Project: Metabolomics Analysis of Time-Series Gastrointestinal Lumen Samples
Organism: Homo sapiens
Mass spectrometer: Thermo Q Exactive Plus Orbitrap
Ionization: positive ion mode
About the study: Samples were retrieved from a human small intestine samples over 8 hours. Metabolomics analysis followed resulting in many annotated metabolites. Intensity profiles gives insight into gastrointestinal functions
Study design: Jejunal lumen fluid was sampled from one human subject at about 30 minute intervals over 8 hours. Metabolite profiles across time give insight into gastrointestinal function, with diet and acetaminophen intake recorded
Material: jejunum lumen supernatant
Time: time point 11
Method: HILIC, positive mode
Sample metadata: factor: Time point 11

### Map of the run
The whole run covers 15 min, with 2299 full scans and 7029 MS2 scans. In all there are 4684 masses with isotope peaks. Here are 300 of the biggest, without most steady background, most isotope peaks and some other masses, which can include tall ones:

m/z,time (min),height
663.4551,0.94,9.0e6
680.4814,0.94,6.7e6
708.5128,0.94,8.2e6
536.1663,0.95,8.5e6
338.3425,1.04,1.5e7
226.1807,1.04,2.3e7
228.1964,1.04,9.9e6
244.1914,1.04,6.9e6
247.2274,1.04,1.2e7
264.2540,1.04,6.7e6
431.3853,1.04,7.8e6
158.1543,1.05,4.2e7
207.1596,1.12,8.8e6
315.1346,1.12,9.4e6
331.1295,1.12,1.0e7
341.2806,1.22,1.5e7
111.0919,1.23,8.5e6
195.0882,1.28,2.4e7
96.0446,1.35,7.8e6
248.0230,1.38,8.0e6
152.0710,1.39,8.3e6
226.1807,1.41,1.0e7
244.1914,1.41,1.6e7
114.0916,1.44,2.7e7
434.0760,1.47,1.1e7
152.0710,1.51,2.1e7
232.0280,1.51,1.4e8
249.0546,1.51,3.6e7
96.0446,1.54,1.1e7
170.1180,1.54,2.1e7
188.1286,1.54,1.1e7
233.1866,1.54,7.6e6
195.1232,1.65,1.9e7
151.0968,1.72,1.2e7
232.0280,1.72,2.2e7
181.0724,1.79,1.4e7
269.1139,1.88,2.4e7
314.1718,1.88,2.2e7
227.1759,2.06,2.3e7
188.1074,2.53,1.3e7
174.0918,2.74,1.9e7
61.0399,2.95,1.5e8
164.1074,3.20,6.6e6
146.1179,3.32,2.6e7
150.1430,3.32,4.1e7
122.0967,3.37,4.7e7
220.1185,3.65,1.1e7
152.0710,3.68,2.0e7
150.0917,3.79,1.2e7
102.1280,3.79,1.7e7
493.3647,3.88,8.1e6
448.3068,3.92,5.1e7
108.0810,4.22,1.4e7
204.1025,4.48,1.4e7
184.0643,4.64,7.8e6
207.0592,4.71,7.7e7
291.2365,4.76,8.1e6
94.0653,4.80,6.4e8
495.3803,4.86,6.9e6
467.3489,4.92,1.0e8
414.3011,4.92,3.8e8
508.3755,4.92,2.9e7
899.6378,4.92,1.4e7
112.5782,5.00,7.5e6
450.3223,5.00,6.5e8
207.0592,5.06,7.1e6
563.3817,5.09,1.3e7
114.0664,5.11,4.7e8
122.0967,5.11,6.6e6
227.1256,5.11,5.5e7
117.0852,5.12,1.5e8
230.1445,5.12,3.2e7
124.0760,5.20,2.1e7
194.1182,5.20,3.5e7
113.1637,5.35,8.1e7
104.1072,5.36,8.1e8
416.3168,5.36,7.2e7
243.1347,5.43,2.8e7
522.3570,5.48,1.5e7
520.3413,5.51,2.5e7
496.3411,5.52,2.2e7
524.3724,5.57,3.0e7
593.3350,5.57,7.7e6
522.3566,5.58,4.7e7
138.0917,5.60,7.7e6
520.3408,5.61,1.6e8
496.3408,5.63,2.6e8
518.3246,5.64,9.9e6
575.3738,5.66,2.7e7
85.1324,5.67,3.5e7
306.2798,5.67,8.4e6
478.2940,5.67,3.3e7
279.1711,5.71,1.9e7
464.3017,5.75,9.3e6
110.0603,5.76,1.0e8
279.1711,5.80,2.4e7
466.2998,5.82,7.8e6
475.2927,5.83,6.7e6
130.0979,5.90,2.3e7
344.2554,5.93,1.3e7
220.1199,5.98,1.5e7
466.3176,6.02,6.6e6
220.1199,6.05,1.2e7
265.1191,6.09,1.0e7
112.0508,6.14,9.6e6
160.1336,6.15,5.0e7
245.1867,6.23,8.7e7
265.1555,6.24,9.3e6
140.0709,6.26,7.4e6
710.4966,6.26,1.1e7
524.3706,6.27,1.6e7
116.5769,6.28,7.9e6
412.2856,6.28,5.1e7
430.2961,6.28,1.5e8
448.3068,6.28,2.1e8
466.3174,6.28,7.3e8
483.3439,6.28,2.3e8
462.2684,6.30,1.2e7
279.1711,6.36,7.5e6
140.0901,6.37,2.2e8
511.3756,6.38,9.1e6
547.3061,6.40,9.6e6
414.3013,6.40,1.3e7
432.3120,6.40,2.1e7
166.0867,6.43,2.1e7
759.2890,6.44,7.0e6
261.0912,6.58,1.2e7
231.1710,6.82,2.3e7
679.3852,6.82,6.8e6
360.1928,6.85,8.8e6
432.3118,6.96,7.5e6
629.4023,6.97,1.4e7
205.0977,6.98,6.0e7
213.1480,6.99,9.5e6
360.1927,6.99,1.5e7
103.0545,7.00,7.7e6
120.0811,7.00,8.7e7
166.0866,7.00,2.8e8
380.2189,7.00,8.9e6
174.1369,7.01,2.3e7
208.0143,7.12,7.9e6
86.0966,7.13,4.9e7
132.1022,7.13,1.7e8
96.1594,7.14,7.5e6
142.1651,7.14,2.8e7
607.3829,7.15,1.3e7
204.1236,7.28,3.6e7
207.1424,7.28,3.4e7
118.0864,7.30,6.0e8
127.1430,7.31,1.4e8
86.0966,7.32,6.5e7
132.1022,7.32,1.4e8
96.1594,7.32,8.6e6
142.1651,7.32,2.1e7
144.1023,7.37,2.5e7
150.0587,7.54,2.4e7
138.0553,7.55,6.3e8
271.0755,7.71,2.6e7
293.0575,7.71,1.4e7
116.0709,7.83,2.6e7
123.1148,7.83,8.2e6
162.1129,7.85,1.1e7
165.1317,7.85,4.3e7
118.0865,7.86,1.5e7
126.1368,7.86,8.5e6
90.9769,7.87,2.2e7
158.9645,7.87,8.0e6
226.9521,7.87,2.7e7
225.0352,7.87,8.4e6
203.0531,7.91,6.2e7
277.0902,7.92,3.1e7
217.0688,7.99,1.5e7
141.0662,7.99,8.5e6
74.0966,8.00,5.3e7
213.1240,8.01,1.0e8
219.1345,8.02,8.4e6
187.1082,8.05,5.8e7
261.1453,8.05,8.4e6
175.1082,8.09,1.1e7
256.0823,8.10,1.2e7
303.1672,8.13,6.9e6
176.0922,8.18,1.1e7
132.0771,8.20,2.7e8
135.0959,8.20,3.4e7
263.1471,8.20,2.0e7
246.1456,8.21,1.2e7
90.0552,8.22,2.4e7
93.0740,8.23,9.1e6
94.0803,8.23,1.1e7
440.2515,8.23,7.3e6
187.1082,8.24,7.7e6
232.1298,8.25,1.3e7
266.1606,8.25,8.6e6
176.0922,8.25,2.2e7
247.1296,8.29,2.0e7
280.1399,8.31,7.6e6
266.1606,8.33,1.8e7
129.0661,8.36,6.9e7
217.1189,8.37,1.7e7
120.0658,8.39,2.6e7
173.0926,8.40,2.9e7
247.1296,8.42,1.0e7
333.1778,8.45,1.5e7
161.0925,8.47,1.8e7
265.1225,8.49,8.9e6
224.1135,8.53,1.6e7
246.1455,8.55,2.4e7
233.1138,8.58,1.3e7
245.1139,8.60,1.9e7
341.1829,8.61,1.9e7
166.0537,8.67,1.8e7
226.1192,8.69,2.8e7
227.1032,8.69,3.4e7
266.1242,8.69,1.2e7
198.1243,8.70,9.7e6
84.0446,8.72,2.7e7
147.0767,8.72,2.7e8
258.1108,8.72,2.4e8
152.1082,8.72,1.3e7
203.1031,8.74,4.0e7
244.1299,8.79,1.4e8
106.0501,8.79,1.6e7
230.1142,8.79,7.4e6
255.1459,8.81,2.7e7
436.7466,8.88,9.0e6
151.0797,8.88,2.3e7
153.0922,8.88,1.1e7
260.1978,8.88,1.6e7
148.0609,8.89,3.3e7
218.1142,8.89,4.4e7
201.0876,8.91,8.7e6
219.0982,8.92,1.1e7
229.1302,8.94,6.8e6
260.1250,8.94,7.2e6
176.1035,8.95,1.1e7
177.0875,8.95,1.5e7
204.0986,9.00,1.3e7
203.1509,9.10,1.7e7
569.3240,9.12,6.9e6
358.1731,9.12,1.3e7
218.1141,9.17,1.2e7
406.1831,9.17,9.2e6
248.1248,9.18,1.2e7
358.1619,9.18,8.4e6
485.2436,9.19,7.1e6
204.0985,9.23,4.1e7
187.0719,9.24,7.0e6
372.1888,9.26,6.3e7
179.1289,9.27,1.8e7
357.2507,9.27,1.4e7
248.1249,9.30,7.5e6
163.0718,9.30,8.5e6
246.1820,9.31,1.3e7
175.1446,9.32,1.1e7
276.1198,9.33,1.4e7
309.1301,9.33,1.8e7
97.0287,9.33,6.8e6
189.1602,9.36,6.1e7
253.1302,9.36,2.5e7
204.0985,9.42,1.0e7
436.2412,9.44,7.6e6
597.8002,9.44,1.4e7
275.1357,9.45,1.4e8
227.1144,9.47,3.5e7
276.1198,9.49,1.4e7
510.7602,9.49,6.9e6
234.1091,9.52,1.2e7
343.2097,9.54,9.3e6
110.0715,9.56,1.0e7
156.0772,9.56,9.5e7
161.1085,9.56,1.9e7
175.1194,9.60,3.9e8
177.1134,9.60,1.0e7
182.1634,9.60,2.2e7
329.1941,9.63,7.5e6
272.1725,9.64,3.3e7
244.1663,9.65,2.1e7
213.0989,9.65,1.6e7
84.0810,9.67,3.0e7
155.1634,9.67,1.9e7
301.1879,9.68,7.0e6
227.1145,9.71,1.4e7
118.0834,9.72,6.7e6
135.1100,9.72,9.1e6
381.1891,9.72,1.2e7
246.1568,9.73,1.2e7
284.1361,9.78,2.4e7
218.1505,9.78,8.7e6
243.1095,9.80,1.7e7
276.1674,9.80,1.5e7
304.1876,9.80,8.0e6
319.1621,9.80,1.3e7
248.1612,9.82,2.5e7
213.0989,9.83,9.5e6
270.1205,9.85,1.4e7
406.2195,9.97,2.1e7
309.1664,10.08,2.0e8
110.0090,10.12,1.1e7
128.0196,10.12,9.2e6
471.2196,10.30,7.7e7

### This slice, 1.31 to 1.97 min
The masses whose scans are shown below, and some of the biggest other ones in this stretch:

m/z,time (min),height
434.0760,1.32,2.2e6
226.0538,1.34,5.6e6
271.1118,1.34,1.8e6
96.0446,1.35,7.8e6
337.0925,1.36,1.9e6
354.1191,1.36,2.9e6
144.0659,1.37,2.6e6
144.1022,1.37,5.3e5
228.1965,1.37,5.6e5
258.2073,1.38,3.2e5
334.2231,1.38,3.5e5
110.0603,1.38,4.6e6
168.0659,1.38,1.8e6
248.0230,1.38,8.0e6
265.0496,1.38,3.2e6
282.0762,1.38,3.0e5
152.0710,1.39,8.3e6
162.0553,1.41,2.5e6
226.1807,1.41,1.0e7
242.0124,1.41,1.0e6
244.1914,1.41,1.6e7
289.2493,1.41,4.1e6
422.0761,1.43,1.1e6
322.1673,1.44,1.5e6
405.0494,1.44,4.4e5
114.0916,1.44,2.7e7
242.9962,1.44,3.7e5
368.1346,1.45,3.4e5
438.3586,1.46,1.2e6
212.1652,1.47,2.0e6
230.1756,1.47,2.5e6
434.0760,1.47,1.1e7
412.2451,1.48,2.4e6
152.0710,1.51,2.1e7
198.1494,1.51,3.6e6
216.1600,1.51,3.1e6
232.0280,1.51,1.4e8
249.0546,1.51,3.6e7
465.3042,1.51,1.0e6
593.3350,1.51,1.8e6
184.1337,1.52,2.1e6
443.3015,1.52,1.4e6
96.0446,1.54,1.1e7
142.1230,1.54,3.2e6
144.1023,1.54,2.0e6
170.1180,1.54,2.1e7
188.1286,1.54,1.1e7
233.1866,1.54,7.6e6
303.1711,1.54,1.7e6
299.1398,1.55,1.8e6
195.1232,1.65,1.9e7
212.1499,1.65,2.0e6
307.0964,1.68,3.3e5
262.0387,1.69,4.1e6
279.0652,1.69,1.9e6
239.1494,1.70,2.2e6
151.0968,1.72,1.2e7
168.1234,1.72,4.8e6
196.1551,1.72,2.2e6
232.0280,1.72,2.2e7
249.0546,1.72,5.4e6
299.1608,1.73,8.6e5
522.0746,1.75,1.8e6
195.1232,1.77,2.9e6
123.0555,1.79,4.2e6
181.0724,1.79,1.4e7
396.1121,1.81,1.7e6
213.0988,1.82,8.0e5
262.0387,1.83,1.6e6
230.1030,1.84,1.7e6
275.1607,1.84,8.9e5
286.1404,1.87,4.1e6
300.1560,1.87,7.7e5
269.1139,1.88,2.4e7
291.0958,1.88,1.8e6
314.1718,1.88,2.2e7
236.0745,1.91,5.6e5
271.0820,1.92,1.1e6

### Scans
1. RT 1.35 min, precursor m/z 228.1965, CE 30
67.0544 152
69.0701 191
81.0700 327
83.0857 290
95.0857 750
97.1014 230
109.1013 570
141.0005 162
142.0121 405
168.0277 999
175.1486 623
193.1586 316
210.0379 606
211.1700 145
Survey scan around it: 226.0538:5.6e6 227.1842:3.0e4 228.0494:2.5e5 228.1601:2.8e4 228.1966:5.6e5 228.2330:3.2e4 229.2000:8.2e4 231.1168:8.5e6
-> Composition C13H26NO2+; not identified further.
Peak formulas, by exact mass:
m/z 211.1700 C13H23O2+ (NH3 lost)
m/z 193.1586 C13H21O+ (H2O + NH3 lost)
m/z 175.1486 C13H19+ (2 H2O + NH3 lost)
m/z 109.1013 C8H13+
m/z 97.1014 C7H13+
m/z 95.0857 C7H11+
m/z 83.0857 C6H11+
m/z 81.0700 C6H9+
m/z 69.0701 C5H9+
m/z 67.0544 C5H7+

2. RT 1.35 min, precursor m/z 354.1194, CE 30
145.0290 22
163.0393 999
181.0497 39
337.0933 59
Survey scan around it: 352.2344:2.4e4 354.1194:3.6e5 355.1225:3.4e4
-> Likely formula C16H16O8 ([M+NH4]+, ion C16H20NO8+).
Peak formulas, by exact mass:
m/z 337.0933 C16H17O8+ (NH3 lost)
m/z 163.0393 C9H7O3+

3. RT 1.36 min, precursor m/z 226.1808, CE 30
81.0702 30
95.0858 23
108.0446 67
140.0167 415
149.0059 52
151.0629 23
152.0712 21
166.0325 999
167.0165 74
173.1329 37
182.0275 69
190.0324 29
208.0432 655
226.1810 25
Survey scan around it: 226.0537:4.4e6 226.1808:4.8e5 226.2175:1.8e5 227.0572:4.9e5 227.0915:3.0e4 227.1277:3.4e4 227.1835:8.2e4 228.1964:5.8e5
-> Composition C13H24NO2+; not identified further. This scan alone may not settle the call. Some main peaks are unassigned, so the spectrum may be mixed. The spectrum may be mixed.

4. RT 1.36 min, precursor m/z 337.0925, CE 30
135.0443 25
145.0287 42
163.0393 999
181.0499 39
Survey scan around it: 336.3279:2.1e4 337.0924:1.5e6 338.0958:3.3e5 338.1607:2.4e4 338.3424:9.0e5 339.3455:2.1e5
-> Comes out with scan 2, and the two masses fit one molecule, C16H16O8, as [M+NH4]+ there and [M+H]+ here. The ion is then C16H17O8+.
Peak formulas, by exact mass:
m/z 163.0393 C9H7O3+
m/z 145.0287 C9H5O2+

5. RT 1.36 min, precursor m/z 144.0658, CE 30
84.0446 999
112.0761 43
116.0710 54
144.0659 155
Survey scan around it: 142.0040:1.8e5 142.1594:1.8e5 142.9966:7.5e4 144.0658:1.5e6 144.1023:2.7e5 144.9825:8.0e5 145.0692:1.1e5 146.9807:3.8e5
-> Composition C6H10NO3+; not identified further.
Ranked candidates:
Methyl L-pyroglutamate, COC(=O)C1CCC(O)=N1 as [M+H]+, p=45%
methyl glutamate, COC(=O)C(N)CCC(=O)O as [M+H-H2O]+, p=6%
something else, p=49%
Peak formulas, by exact mass:
m/z 144.0659 precursor
m/z 116.0710 C5H10NO2+ (CO lost)
m/z 84.0446 C4H6NO+ (C2H4O2 lost)

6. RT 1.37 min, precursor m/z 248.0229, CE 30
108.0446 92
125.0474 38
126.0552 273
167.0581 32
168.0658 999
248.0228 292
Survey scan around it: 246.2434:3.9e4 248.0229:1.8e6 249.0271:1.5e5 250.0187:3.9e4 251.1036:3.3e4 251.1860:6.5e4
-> Composition C8H10NO6S+; not identified further. Likely class: Organic sulfuric acids and derivatives.
Peak formulas, by exact mass:
m/z 248.0228 precursor
m/z 168.0658 C8H10NO3+ (SO3 lost)
m/z 126.0552 C6H8NO2+
m/z 108.0446 C6H6NO+

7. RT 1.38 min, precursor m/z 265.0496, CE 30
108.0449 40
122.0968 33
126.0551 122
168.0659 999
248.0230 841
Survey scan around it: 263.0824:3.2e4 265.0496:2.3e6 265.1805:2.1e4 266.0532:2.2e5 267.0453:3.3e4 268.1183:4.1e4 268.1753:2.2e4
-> Likely formula C8H9NO6S ([M+NH4]+, ion C8H13N2O6S+). Likely class: Organic sulfuric acids and derivatives.
Ranked candidates for C8H9NO6S [M+NH4]+:
(5-acetamido-2-hydroxyphenyl) hydrogen sulfate, CC(=O)Nc1ccc(O)c(OS(=O)(=O)O)c1, p=17%
CC(=O)Nc1ccc(OS(=O)(=O)O)c(O)c1 (in silico), p=11%
4-(acetylamino)-3-hydroxyphenyl hydrogen sulfate, CC(=O)Nc1ccc(OS(=O)(=O)O)cc1O, p=5%
something else, p=67%
Peak formulas, by exact mass:
m/z 248.0230 C8H10NO6S+ (NH3 lost)
m/z 168.0659 C8H10NO3+ (H3NO3S lost)
m/z 126.0551 C6H8NO2+
m/z 108.0449 C6H6NO+

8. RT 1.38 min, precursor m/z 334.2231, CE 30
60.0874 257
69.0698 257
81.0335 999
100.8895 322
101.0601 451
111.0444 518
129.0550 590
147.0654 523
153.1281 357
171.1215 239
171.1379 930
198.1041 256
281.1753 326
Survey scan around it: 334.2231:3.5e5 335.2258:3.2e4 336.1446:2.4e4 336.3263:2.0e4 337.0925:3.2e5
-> Composition C16H32NO6+; not identified further. This ion alone may not settle the call.
Peak formulas, by exact mass:
m/z 281.1753 C16H25O4+ (2 H2O + NH3 lost)
m/z 171.1379 C10H19O2+
m/z 153.1281 C10H17O+
m/z 147.0654 C6H11O4+
m/z 129.0550 C6H9O3+
m/z 111.0444 C6H7O2+
m/z 101.0601 C5H9O2+
m/z 81.0335 C5H5O+
m/z 69.0698 C5H9+

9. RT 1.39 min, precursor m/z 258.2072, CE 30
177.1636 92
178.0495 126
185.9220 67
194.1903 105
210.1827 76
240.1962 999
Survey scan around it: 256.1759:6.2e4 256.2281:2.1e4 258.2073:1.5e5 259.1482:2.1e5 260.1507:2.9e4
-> Likely formula C14H27NO3 ([M+H]+, ion C14H28NO3+).
Peak formulas, by exact mass:
m/z 240.1962 C14H26NO2+ (H2O lost)
m/z 194.1903 C13H24N+ (CH2O2 + H2O lost)
m/z 177.1636 C13H21+

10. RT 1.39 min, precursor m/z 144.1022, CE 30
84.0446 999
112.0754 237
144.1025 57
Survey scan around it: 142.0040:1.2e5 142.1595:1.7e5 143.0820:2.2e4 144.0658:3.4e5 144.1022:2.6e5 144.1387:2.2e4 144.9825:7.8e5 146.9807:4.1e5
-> Composition C7H14NO2+; not identified further.
Peak formulas, by exact mass:
m/z 144.1025 precursor
m/z 112.0754 C6H10NO+ (CH4O lost)
m/z 84.0446 C4H6NO+ (C3H8O lost)

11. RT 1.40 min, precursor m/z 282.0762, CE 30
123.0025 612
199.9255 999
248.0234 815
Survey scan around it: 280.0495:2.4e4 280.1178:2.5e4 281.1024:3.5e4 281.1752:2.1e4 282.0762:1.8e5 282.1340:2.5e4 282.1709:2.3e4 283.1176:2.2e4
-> Composition C8H16N3O6S+; not identified further. This ion alone may not settle the call. Some main peaks are unassigned, so the spectrum may be mixed.

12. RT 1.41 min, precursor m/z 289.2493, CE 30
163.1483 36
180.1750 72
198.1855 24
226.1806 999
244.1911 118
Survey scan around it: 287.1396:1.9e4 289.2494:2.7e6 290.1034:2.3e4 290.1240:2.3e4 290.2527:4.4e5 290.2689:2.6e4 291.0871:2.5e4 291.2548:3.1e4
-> Best ion formula, uncertain: C15H33N2O3+.
Peak formulas, by exact mass:
m/z 244.1911 C13H26NO3+ (C2H7N lost)
m/z 226.1806 C13H24NO2+
m/z 180.1750 C12H22N+

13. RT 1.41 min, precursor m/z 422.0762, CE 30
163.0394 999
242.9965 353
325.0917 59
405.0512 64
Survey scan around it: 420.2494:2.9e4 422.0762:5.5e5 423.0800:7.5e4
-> Likely formula C15H16O11S ([M+NH4]+, ion C15H20NO11S+).
Peak formulas, by exact mass:
m/z 325.0917 C15H17O8+ (H3NO3S lost)
m/z 242.9965 C9H7O6S+
m/z 163.0394 C9H7O3+

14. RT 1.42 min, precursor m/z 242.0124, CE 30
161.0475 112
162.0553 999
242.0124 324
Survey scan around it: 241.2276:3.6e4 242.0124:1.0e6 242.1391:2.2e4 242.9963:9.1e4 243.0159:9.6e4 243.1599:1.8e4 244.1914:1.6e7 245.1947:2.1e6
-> Likely formula C9H7NO5S ([M+H]+, ion C9H8NO5S+).
Ranked candidates for C9H7NO5S [M+H]+:
(8-hydroxyquinolin-5-yl) hydrogen sulfate, O=S(=O)(O)Oc1ccc(O)c2ncccc12, p=12%
something else, p=88%
Peak formulas, by exact mass:
m/z 242.0124 precursor
m/z 162.0553 C9H8NO2+ (SO3 lost)
m/z 161.0475 C9H7NO2+•

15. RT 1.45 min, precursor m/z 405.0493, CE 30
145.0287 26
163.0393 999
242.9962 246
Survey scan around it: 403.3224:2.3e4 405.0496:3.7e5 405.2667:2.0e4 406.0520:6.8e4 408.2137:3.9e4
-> Elutes with scan 13, and the two masses fit one molecule, C15H16O11S, as [M+NH4]+ there and [M+H]+ here. So this ion is probably C15H17O11S+.
Peak formulas, by exact mass:
m/z 242.9962 C9H7O6S+
m/z 163.0393 C9H7O3+

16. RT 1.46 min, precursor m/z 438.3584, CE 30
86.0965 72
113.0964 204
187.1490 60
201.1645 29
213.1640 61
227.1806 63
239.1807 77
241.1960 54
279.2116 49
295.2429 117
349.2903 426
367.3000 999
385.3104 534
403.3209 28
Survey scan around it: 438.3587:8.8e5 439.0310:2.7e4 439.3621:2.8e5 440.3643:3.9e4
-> Composition C26H48NO4+; not identified further. Likely class: Steroids and steroid derivatives.
Peak formulas, by exact mass:
m/z 385.3104 C26H41O2+ (2 H2O + NH3 lost)
m/z 367.3000 C26H39O+
m/z 349.2903 C26H37+
m/z 239.1807 C18H23+
m/z 227.1806 C17H23+
m/z 213.1640 C16H21+
m/z 187.1490 C14H19+
m/z 113.0964 C7H13O+

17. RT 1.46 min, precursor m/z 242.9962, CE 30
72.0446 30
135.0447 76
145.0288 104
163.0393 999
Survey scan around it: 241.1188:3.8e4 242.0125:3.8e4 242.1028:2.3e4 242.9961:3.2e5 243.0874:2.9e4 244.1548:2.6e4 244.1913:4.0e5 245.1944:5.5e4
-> Elutes with scan 13, which has this ion among its fragments, so it may be a piece formed before the scan. Going by this scan only: Best ion formula, uncertain: C9H7O6S+.
Peak formulas, by exact mass:
m/z 163.0393 C9H7O3+ (SO3 lost)
m/z 145.0288 C9H5O2+ (H2O4S lost)
m/z 135.0447 C8H7O2+

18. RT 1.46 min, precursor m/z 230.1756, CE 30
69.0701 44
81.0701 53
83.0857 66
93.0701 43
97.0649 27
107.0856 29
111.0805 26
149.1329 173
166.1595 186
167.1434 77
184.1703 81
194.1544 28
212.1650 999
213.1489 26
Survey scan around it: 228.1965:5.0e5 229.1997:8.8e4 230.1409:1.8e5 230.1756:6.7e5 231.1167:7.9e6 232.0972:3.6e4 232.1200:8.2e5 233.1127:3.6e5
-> Likely formula C12H23NO3 ([M+H]+, ion C12H24NO3+). Likely class: Fatty Acyls.
Ranked candidates for C12H23NO3 [M+H]+:
12-amino-12-oxododecanoic acid, NC(=O)CCCCCCCCCCC(=O)O (in silico), p=21%
something else, p=79%
Peak formulas, by exact mass:
m/z 212.1650 C12H22NO2+ (H2O lost)
m/z 184.1703 C11H22NO+ (CH2O2 lost)
m/z 167.1434 C11H19O+ (CH5NO2 lost)
m/z 166.1595 C11H20N+ (CH2O2 + H2O lost)
m/z 149.1329 C11H17+
m/z 93.0701 C7H9+
m/z 83.0857 C6H11+
m/z 81.0701 C6H9+
m/z 69.0701 C5H9+

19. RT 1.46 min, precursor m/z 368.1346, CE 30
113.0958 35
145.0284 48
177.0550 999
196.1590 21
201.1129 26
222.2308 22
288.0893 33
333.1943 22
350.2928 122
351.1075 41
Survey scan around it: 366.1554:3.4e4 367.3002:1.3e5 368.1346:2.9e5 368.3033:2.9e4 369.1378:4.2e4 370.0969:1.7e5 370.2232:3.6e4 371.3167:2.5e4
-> Likely formula C17H18O8 ([M+NH4]+, ion C17H22NO8+).
Ranked candidates for C17H18O8 [M+NH4]+:
3-Feruloyl-1,5-quinolactone, COc1cc(C=CC(=O)OC2CC3(O)CC(OC3=O)C2O)ccc1O, p=12%
4-Feruloyl-1,5-quinolactone, COc1cc(C=CC(=O)OC2C(O)CC3(O)CC2OC3=O)ccc1O, p=4%
COc1ccc(C=CC(=O)OC2CC3(O)CC(OC3=O)C2O)cc1O, p=3%
COc1cc(C=CC(=O)OC2CC(C(=O)O)=CC(O)C2O)ccc1O, p=3%
something else, p=78%
Peak formulas, by exact mass:
m/z 351.1075 C17H19O8+ (NH3 lost)
m/z 177.0550 C10H9O3+
m/z 145.0284 C9H5O2+

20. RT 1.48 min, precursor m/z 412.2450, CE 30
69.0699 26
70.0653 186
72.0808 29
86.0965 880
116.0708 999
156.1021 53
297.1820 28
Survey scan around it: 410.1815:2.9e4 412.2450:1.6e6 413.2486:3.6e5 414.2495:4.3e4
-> Likely formula C20H33N3O6 ([M+H]+, ion C20H34N3O6+). Likely class: Carboxylic acids and derivatives.
Peak formulas, by exact mass:
m/z 156.1021 C8H14NO2+
m/z 116.0708 C5H10NO2+
m/z 86.0965 C5H12N+
m/z 70.0653 C4H8N+

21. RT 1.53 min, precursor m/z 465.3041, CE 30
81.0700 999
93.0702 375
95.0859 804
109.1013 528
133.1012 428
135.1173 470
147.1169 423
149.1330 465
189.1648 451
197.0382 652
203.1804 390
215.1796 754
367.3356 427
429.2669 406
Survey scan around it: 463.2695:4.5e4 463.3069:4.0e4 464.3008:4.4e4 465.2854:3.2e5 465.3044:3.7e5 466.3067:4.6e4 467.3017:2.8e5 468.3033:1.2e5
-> Fragments with one fitting formula: 149.1330 C11H17+, 147.1169 C11H15+, 135.1173 C10H15+, 133.1012 C10H13+, 109.1013 C8H13+, 95.0859 C7H11+, 93.0702 C7H9+, 81.0700 C6H9+. Tentative formulas, best first: C27H45O4S+ 0.18. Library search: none.

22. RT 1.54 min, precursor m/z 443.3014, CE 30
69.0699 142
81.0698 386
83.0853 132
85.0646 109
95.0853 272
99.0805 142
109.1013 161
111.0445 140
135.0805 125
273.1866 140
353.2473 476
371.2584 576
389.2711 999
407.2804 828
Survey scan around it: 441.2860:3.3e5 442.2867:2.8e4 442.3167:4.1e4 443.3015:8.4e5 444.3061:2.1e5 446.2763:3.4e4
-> Mass differences fit 2 H2O to 407.2804. Fragments with one fitting formula: 135.0805 C9H11O+, 111.0445 C6H7O2+, 109.1013 C8H13+, 99.0805 C6H11O+, 95.0853 C7H11+, 85.0646 C5H9O+, 81.0698 C6H9+, 69.0699 C5H9+. Formula: undetermined. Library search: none.

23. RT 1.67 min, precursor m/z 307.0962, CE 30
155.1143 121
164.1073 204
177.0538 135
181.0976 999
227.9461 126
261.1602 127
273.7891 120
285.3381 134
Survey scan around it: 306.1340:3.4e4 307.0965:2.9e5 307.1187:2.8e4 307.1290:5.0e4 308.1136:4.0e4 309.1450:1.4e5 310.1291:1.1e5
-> Fragments with one fitting formula: 164.1073 C10H14NO+. Tentative formulas, best first: C14H16ClN4O2+ 0.27. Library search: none.

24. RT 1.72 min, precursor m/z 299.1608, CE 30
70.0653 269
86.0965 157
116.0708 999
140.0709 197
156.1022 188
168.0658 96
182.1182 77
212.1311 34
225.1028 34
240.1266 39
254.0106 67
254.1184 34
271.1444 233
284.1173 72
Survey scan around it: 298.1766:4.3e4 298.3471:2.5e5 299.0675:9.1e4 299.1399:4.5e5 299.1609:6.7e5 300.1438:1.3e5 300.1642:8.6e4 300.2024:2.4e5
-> Likely formula C14H22N2O5 ([M+H]+, ion C14H23N2O5+). Likely class: Carboxylic acids and derivatives. This scan alone may not settle the call.
Ranked candidates for C14H22N2O5 [M+H]+:
CCC(C)C(NC(=O)C1CO1)C(=O)N1CCCC1C(=O)O, p=11%
CCC(C)C(NC(=O)C(C)=O)C(=O)N1CCCC1C(=O)O (in silico), p=7%
something else, p=82%
Peak formulas, by exact mass:
m/z 182.1182 C10H16NO2+
m/z 168.0658 C8H10NO3+
m/z 156.1022 C8H14NO2+
m/z 140.0709 C7H10NO2+
m/z 116.0708 C5H10NO2+
m/z 86.0965 C5H12N+
m/z 70.0653 C4H8N+

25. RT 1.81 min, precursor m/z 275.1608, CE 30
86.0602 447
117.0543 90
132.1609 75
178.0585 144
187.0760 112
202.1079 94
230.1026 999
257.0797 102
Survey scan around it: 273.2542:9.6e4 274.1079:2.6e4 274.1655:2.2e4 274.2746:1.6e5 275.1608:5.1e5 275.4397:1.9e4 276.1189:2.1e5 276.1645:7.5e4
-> Best ion formula, uncertain: C12H23N2O5+. Likely class: Carboxylic acids and derivatives.
Peak formulas, by exact mass:
m/z 230.1026 C10H16NO5+ (C2H7N lost)
m/z 202.1079 C9H16NO4+ (C3H7NO lost)
m/z 117.0543 C5H9O3+
m/z 86.0602 C4H8NO+

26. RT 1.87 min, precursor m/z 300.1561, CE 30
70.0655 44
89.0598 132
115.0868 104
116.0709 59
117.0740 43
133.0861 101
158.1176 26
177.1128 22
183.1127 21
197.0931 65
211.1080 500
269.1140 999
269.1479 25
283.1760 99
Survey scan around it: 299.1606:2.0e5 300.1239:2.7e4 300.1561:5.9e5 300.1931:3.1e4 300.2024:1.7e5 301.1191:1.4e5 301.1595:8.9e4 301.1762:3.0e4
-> Best ion formula, uncertain: C13H22N3O5+.
Peak formulas, by exact mass:
m/z 269.1140 C12H17N2O5+ (CH5N lost)
m/z 211.1080 C10H15N2O3+ (C3H7NO2 lost)
m/z 197.0931 C9H13N2O3+
m/z 133.0861 C6H13O3+
m/z 116.0709 C5H10NO2+
m/z 115.0868 C5H11N2O+
m/z 89.0598 C4H9O2+
m/z 70.0655 C4H8N+

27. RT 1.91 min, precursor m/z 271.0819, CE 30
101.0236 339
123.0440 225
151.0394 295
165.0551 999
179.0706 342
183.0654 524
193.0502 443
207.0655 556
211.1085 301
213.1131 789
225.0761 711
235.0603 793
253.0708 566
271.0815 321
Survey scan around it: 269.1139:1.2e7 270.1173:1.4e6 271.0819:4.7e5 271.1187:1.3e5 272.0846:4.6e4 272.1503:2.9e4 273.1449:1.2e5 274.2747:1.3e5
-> Likely formula C12H14O7 ([M+H]+, ion C12H15O7+).
Peak formulas, by exact mass:
m/z 271.0815 precursor
m/z 253.0708 C12H13O6+ (H2O lost)
m/z 235.0603 C12H11O5+ (2 H2O lost)
m/z 225.0761 C11H13O5+ (CH2O2 lost)
m/z 207.0655 C11H11O4+ (CH2O2 + H2O lost)
m/z 193.0502 C10H9O4+ (C2H6O3 lost)
m/z 183.0654 C9H11O4+ (C3H4O3 lost)
m/z 179.0706 C10H11O3+ (C2H4O4 lost)
m/z 165.0551 C9H9O3+
m/z 151.0394 C8H7O3+
m/z 123.0440 C7H7O2+
m/z 101.0236 C4H5O3+

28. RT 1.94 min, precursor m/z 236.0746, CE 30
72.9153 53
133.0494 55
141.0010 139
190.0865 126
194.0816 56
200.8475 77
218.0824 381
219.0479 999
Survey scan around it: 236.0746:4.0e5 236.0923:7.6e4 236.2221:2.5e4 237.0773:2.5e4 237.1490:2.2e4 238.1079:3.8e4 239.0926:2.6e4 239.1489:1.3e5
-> [M+NH4]+ of C12H10O2S, probably Diphenylsulfone, O=S(=O)(c1ccccc1)c1ccccc1.
Ranked candidates for C12H10O2S [M+NH4]+:
Diphenylsulfone, O=S(=O)(c1ccccc1)c1ccccc1, p=89%
something else, p=11%
Peak formulas, by exact mass:
m/z 219.0479 C12H11O2S+ (NH3 lost)
m/z 190.0865 C11H12NO2+ (CH2S lost)
m/z 141.0010 C6H5O2S+ (C6H9N lost)

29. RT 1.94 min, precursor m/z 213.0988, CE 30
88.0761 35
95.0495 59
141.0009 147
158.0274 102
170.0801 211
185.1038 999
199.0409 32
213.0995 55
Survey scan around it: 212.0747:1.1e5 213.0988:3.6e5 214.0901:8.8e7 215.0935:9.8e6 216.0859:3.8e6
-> Mass differences fit CO to 185.1038. Fragments with one fitting formula: 95.0495 C6H7O+. Formula: undetermined. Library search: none.

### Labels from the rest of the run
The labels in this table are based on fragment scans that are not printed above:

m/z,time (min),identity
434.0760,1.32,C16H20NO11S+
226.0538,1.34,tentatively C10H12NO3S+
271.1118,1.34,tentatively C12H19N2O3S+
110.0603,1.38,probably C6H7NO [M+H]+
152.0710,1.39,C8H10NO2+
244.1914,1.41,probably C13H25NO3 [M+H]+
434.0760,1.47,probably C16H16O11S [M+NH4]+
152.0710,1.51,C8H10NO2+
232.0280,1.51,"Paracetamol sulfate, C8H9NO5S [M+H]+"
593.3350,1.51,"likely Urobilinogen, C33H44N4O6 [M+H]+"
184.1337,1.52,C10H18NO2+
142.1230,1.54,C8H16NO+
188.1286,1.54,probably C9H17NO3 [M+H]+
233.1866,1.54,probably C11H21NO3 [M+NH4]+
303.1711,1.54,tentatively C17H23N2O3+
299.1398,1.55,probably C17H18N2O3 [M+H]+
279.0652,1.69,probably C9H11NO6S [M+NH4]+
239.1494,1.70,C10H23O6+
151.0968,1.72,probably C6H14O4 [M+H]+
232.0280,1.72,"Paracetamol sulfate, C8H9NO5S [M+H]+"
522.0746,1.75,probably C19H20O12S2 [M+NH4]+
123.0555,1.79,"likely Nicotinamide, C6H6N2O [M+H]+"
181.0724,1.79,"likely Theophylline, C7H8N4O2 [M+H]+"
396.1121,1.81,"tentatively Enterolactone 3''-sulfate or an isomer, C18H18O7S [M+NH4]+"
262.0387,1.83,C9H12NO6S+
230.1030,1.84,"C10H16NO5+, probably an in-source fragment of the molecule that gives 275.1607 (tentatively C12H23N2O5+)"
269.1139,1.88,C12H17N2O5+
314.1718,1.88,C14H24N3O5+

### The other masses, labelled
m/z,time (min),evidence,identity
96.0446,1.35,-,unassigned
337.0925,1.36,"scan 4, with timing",probably [M+H]+ of the molecule that gives 354.1191 (C16H16O8)
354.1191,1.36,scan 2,probably C16H16O8 [M+NH4]+
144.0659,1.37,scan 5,C6H10NO3+
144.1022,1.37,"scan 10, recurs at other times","C7H14NO2+ (perhaps background, or a peak's tail)"
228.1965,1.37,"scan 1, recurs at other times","C13H26NO2+ (perhaps background, or a peak's tail)"
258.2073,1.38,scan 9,probably C14H27NO3 [M+H]+
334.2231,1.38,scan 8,probably C16H32NO6+
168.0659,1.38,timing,probably an in-source fragment of the molecule that gives 265.0496 (C8H9NO6S)
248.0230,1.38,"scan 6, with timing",probably [M+H]+ of the molecule that gives 265.0496 (C8H9NO6S)
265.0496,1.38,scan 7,probably C8H9NO6S [M+NH4]+
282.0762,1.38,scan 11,probably C8H16N3O6S+ (the spectrum may be mixed)
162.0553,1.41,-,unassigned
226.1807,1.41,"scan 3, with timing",probably [M+H-H2O]+ of the molecule that gives 244.1914 (C13H25NO3)
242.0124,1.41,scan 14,probably C9H7NO5S [M+H]+
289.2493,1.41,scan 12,tentatively C15H33N2O3+
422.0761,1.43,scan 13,probably C15H16O11S [M+NH4]+
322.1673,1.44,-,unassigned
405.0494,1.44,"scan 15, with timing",probably [M+H]+ of the molecule that gives 422.0761 (C15H16O11S)
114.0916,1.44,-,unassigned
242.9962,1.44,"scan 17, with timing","C9H7O6S+, probably an in-source fragment of the molecule that gives 422.0761 (C15H16O11S)"
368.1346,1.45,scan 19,probably C17H18O8 [M+NH4]+
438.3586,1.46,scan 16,C26H48NO4+
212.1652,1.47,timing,probably [M+H-H2O]+ of the molecule that gives 230.1756 (C12H23NO3)
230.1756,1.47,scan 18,probably C12H23NO3 [M+H]+
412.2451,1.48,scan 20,probably C20H33N3O6 [M+H]+
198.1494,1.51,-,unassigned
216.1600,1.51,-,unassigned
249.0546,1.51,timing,probably [M+NH4]+ of the molecule that gives 232.0280 (Paracetamol sulfate)
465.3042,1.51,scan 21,unassigned
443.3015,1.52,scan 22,unassigned
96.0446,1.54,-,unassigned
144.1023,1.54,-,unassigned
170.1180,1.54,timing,probably [M+H-H2O]+ of the molecule that gives 188.1286 (C9H17NO3)
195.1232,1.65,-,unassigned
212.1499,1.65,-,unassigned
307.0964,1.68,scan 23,unassigned
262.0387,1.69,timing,probably [M+H]+ of the molecule that gives 279.0652 (C9H11NO6S)
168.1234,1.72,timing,probably [M+NH4]+ of the molecule that gives 151.0968 (C6H14O4)
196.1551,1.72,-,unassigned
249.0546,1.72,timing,probably [M+NH4]+ of the molecule that gives 232.0280 (Paracetamol sulfate)
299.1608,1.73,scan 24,probably C14H22N2O5 [M+H]+
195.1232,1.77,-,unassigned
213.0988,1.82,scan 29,unassigned
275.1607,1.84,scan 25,tentatively C12H23N2O5+
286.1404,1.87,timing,probably [M+NH4]+ of the molecule that gives 269.1139 (C12H16N2O5)
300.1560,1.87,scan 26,tentatively C13H22N3O5+
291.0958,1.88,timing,probably [M+Na]+ of the molecule that gives 269.1139 (C12H16N2O5)
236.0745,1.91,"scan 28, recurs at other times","likely Diphenylsulfone, C12H10O2S [M+NH4]+, usually a lab contaminant (perhaps background, or a peak's tail)"
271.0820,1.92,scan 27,probably C12H14O7 [M+H]+

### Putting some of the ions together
- At 1.36 min, 2 masses probably come from one molecule, C16H16O8: 354.1191 [M+NH4]+ and 337.0925 [M+H]+.
- At 1.38 min, 3 masses probably come from one molecule, C8H9NO6S: 265.0496 [M+NH4]+, 248.0230 [M+H]+ and 168.0659 fragment.
- At 1.41 min, 2 masses probably come from one molecule, C13H25NO3: 244.1914 [M+H]+ and 226.1807 [M+H-H2O]+.
- At 1.43 min, 3 masses probably come from one molecule, C15H16O11S: 422.0761 [M+NH4]+, 405.0494 [M+H]+ and 242.9962 fragment.
- At 1.47 min, 2 masses probably come from one molecule, C12H23NO3: 230.1756 [M+H]+ and 212.1652 [M+H-H2O]+.
- At 1.51 min, 2 masses probably come from one molecule, Paracetamol sulfate (C8H9NO5S): 232.0280 [M+H]+ and 249.0546 [M+NH4]+.
- At 1.54 min, 2 masses probably come from one molecule, C9H17NO3: 188.1286 [M+H]+ and 170.1180 [M+H-H2O]+.
- At 1.69 min, 2 masses probably come from one molecule, C9H11NO6S: 279.0652 [M+NH4]+ and 262.0387 [M+H]+.
- At 1.72 min, 2 masses probably come from one molecule, Paracetamol sulfate (C8H9NO5S): 232.0280 [M+H]+ and 249.0546 [M+NH4]+.
- At 1.72 min, 2 masses probably come from one molecule, C6H14O4: 151.0968 [M+H]+ and 168.1234 [M+NH4]+.
- At 1.88 min, 3 masses probably come from one molecule, C12H16N2O5: 269.1139 [M+H]+, 291.0958 [M+Na]+ and 286.1404 [M+NH4]+.